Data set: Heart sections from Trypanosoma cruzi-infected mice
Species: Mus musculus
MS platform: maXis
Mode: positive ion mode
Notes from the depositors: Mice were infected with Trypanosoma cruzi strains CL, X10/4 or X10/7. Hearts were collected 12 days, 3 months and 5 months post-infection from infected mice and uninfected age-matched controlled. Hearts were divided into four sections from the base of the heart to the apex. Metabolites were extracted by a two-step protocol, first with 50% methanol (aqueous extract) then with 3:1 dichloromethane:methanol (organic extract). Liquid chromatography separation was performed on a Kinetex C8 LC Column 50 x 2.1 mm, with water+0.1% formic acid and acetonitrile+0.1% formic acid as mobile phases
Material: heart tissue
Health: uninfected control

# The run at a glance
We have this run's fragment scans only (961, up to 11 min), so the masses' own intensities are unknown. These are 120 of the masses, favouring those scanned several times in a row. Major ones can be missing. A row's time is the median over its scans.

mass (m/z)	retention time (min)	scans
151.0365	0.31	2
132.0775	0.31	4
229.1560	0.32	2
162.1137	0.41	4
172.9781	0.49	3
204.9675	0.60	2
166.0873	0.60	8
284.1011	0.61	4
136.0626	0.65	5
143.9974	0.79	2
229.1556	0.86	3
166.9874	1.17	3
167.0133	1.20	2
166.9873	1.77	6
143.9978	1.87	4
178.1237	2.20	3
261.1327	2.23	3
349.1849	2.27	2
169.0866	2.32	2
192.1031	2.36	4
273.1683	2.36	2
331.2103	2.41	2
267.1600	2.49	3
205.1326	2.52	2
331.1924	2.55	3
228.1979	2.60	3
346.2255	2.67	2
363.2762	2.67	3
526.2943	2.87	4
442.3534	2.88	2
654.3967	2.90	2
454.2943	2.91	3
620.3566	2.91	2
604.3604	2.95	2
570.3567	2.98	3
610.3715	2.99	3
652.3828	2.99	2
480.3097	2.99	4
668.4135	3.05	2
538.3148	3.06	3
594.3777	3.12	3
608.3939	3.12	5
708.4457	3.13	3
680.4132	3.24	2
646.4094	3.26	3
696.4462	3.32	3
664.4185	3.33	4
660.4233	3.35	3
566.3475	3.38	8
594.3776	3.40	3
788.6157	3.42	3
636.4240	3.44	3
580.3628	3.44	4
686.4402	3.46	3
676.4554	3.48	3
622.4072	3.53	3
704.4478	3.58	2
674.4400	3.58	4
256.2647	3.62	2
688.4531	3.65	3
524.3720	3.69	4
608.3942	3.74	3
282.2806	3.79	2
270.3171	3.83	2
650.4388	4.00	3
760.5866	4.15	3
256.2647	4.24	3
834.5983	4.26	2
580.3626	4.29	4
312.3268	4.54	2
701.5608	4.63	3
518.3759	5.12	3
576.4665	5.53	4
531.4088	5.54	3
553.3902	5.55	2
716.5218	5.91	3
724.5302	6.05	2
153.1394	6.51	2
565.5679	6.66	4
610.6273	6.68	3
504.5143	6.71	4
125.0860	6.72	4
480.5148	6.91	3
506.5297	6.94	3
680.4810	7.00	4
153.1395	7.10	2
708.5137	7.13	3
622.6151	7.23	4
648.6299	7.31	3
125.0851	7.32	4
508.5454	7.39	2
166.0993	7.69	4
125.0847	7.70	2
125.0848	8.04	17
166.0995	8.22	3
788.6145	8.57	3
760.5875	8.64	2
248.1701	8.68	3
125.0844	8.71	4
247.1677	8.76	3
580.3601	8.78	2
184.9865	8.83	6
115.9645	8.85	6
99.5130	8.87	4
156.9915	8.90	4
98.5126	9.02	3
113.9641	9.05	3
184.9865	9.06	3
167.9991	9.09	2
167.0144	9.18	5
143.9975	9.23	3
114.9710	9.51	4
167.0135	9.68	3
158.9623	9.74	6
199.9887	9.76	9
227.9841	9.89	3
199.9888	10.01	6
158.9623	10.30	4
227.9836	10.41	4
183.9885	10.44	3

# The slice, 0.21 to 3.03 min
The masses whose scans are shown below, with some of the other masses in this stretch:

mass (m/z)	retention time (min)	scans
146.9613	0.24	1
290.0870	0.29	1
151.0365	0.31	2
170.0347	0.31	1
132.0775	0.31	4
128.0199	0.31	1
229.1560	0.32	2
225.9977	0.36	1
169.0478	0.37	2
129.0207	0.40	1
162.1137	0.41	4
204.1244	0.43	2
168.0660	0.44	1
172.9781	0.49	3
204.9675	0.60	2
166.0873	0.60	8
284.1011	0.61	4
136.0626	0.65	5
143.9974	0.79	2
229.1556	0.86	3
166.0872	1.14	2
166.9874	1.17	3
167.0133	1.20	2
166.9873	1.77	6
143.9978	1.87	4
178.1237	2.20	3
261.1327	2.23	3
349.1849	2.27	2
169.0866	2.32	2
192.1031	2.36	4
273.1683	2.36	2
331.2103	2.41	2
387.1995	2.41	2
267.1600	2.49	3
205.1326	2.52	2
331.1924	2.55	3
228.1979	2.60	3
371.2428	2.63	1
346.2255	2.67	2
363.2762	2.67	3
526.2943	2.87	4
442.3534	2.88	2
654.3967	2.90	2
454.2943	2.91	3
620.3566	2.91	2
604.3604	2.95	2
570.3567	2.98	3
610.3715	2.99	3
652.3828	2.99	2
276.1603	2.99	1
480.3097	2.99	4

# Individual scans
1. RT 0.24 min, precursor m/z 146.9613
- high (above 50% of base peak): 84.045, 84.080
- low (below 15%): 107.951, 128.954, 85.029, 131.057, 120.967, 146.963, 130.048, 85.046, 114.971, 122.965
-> No annotation.

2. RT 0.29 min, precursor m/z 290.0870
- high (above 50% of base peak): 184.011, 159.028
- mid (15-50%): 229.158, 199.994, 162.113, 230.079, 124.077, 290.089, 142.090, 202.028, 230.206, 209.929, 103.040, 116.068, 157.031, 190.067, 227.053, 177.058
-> [M+Na]+ of C10H13N5O4, probably Adenosine, Nc1ncnc2c1ncn2C1OC(CO)C(O)C1O. Likely class: Purine nucleosides. This ion alone may not settle the call.
Peak assignments: 103.040: C4H7O3+; 124.077: C7H10NO+; 159.028: C5H4N4NaO+; 227.053: C9H8N4NaO2+ (loss of CH5NO2); 290.089: C10H13N5NaO4+ (precursor)

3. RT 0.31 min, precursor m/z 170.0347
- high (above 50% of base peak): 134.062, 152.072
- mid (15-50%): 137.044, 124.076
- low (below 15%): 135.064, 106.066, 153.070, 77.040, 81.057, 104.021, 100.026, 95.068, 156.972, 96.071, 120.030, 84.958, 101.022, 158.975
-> Unknown.

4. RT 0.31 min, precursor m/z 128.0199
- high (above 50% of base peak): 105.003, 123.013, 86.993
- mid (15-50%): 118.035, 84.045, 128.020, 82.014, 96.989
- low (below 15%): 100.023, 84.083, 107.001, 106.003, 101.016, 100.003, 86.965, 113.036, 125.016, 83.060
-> Losses from the precursor: CH2O2 to 82.014. By mass alone: 100.003 C3H2NO3+.

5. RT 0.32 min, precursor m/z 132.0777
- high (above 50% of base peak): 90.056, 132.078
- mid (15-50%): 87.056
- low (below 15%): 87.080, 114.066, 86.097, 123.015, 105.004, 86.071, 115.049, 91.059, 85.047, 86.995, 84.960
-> [M+H]+ of C4H9N3O2, probably Creatine, CN(CC(=O)O)C(=N)N. Likely class: Carboxylic acids and derivatives. This scan alone may not settle the call.
Ranked candidates for C4H9N3O2 [M+H]+: Creatine, CN(CC(=O)O)C(=N)N 76%; something else 24%
Peak assignments: 87.056: C3H7N2O+ (loss of CH3NO); 90.056: C3H8NO2+ (loss of CH2N2); 114.066: C4H8N3O+ (loss of H2O); 132.078: C4H10N3O2+ (precursor)

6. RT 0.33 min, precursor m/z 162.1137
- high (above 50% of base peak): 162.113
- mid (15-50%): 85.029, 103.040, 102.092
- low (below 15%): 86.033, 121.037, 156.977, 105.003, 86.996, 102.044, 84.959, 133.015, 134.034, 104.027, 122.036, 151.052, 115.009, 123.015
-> The ion is C7H16NO3+. This scan alone may not settle the call.
Peak assignments: 85.029: C4H5O2+; 102.092: C5H12NO+ (loss of C2H4O2); 103.040: C4H7O3+ (loss of C3H9N); 162.113: C7H16NO3+ (precursor)

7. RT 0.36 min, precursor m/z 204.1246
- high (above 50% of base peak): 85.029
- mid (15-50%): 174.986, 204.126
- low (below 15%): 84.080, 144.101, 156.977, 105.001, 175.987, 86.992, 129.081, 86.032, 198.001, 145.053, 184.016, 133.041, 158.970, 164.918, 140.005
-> The ion is C9H18NO4+. This scan alone may not settle the call.
Peak assignments: 84.080: C5H10N+; 85.029: C4H5O2+; 144.101: C7H14NO2+ (loss of C2H4O2); 204.126: C9H18NO4+ (precursor)

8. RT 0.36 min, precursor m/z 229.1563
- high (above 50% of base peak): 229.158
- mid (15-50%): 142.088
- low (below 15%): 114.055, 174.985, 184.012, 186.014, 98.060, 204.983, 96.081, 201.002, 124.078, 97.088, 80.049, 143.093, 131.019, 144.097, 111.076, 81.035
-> By mass alone: 142.088 C7H12NO2+, 96.081 C6H10N+, 81.035 C5H5O+. Tentative formulas, best first: C11H21N2O3+ 0.10.

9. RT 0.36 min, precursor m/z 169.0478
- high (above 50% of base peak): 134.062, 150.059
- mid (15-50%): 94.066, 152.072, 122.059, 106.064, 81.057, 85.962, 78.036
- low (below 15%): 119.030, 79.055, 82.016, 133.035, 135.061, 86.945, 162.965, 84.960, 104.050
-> Losses from the precursor: H2S to 135.061. By mass alone: 104.050 C7H6N+.

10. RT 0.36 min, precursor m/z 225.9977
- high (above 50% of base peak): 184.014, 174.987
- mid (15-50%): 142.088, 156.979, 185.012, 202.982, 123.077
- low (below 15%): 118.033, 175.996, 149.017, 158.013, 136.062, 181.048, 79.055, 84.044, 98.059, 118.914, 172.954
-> No annotation.

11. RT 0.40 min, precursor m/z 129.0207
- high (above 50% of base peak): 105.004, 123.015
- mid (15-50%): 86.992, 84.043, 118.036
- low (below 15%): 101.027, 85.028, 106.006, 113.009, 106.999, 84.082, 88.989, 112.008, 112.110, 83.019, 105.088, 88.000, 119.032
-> Losses from the precursor: CO to 101.027.

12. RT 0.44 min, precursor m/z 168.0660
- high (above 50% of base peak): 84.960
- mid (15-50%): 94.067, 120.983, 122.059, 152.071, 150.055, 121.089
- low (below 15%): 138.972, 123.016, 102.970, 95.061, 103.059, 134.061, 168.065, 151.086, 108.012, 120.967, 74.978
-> C8H10NO3+; most likely C8H9NO3 as [M+H]+. No structure assigned. Much of the strong signal is not assigned to this ion.

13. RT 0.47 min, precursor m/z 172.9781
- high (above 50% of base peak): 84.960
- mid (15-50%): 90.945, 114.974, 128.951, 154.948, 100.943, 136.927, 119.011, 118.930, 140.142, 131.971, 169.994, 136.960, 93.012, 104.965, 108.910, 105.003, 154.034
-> Losses from the precursor: HPO3 to 93.012.

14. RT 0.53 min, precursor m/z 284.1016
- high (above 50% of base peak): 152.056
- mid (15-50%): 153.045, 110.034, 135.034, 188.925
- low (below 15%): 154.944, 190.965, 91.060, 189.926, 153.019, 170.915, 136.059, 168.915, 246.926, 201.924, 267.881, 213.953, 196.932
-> C10H14N5O5+; most likely C10H13N5O5 as [M+H]+. No structure assigned.

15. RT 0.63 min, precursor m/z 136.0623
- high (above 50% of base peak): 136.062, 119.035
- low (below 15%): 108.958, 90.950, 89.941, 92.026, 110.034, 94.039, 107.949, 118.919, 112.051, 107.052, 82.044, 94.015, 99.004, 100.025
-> The ion is C5H6N5+. This scan alone may not settle the call.
Peak assignments: 92.026: C4H2N3+ (loss of CH4N2); 94.039: C4H4N3+ (loss of CH2N2); 119.035: C5H3N4+ (loss of NH3); 136.062: C5H6N5+ (precursor)

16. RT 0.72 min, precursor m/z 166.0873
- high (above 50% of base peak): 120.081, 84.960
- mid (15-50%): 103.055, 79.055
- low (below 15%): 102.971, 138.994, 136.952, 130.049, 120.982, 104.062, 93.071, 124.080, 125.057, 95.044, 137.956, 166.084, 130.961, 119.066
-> [M+H]+ of C9H11NO2, probably Phenylalanine, NC(Cc1ccccc1)C(=O)O.
Ranked candidates for C9H11NO2 [M+H]+: Phenylalanine, NC(Cc1ccccc1)C(=O)O 80%; something else 20%
Peak assignments: 79.055: C6H7+ (piece *c1ccccc1); 93.071: C7H9+ (piece *Cc1ccccc1); 103.055: C8H7+ (loss of CH5NO2); 120.081: C8H10N+ phenylalanine immonium

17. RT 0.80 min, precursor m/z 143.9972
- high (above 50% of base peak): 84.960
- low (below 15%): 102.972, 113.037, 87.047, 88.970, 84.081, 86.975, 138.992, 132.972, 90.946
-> Reads as inorganic or metal-containing ion. This scan alone may not settle the call.

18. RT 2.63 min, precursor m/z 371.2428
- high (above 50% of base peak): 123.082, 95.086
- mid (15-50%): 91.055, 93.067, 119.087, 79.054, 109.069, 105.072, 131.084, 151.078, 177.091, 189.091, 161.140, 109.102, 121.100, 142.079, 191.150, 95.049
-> Ion formula probably C20H35O6+.
Peak assignments: 79.054: C6H7+; 91.055: C7H7+; 95.049: C6H7O+; 95.086: C7H11+; 109.102: C8H13+; 119.087: C9H11+; 123.082: C8H11O+; 131.084: C10H11+; 177.091: C11H13O2+; 189.091: C12H13O2+

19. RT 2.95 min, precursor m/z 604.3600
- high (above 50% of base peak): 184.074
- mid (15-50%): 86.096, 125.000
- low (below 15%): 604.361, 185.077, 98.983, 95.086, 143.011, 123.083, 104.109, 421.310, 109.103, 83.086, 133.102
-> Ion formula probably C30H55NO9P+.
Peak assignments: 86.096: C5H12N+; 604.361: C30H55NO9P+ (precursor)

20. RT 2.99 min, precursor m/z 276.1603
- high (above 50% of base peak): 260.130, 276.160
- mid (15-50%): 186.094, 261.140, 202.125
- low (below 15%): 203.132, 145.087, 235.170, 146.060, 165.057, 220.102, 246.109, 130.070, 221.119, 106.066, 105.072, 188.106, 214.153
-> C16H22NO3+; most likely C16H21NO3 as [M+H]+. No structure assigned. This scan alone may not settle the call.
Peak assignments: 106.066: C7H8N+; 145.087: C7H13O3+; 146.060: C9H8NO+; 188.106: C12H14NO+ (loss of C4H8O2); 202.125: C13H16NO+ (loss of C3H6O2); 221.119: C13H17O3+ (loss of C3H5N); 260.130: C15H18NO3+ (loss of CH4); 276.160: C16H22NO3+ (precursor)

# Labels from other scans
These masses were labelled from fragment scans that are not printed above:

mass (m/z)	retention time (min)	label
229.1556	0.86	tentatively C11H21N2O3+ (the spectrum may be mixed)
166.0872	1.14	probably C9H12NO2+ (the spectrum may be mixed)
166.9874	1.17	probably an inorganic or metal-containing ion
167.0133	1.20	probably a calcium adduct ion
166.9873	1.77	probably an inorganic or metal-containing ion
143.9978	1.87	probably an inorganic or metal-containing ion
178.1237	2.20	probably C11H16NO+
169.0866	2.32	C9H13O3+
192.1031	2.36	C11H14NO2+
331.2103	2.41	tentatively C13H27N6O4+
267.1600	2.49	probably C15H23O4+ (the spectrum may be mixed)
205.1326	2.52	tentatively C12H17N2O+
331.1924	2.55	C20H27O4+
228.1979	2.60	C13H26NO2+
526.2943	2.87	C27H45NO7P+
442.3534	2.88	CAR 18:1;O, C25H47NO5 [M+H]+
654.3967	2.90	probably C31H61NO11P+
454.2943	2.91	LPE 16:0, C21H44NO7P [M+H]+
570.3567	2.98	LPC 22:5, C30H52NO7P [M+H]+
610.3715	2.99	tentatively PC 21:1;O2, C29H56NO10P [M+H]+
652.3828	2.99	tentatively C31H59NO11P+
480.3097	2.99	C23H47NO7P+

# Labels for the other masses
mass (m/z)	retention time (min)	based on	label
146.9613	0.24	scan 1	no label
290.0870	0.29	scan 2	likely Adenosine, C10H13N5O4 [M+Na]+
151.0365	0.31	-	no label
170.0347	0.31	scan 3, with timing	probably [M+K]+ of the molecule that gives 132.0775 (likely Creatine)
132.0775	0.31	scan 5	likely Creatine, C4H9N3O2 [M+H]+
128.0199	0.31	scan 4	no label
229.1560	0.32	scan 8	no label
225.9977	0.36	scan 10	no label
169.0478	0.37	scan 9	no label
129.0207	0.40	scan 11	no label
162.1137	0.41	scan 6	probably C7H16NO3+
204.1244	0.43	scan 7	probably C9H18NO4+
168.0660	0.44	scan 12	probably C8H9NO3 [M+H]+ (the spectrum may be mixed)
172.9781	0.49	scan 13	no label
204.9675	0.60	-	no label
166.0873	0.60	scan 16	likely Phenylalanine, C9H11NO2 [M+H]+
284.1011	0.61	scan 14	probably C10H13N5O5 [M+H]+
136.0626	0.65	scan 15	probably C5H6N5+
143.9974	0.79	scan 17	probably an inorganic or metal-containing ion
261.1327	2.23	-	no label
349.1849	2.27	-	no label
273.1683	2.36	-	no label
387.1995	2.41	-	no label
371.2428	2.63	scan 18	tentatively C20H35O6+
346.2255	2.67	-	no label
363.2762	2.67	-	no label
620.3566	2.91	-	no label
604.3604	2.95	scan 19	tentatively C30H55NO9P+
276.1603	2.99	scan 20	probably C16H21NO3 [M+H]+

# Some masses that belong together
- At 0.31 min, 2 masses probably come from one molecule, likely Creatine (C4H9N3O2): 132.0775 [M+H]+ and 170.0347 [M+K]+.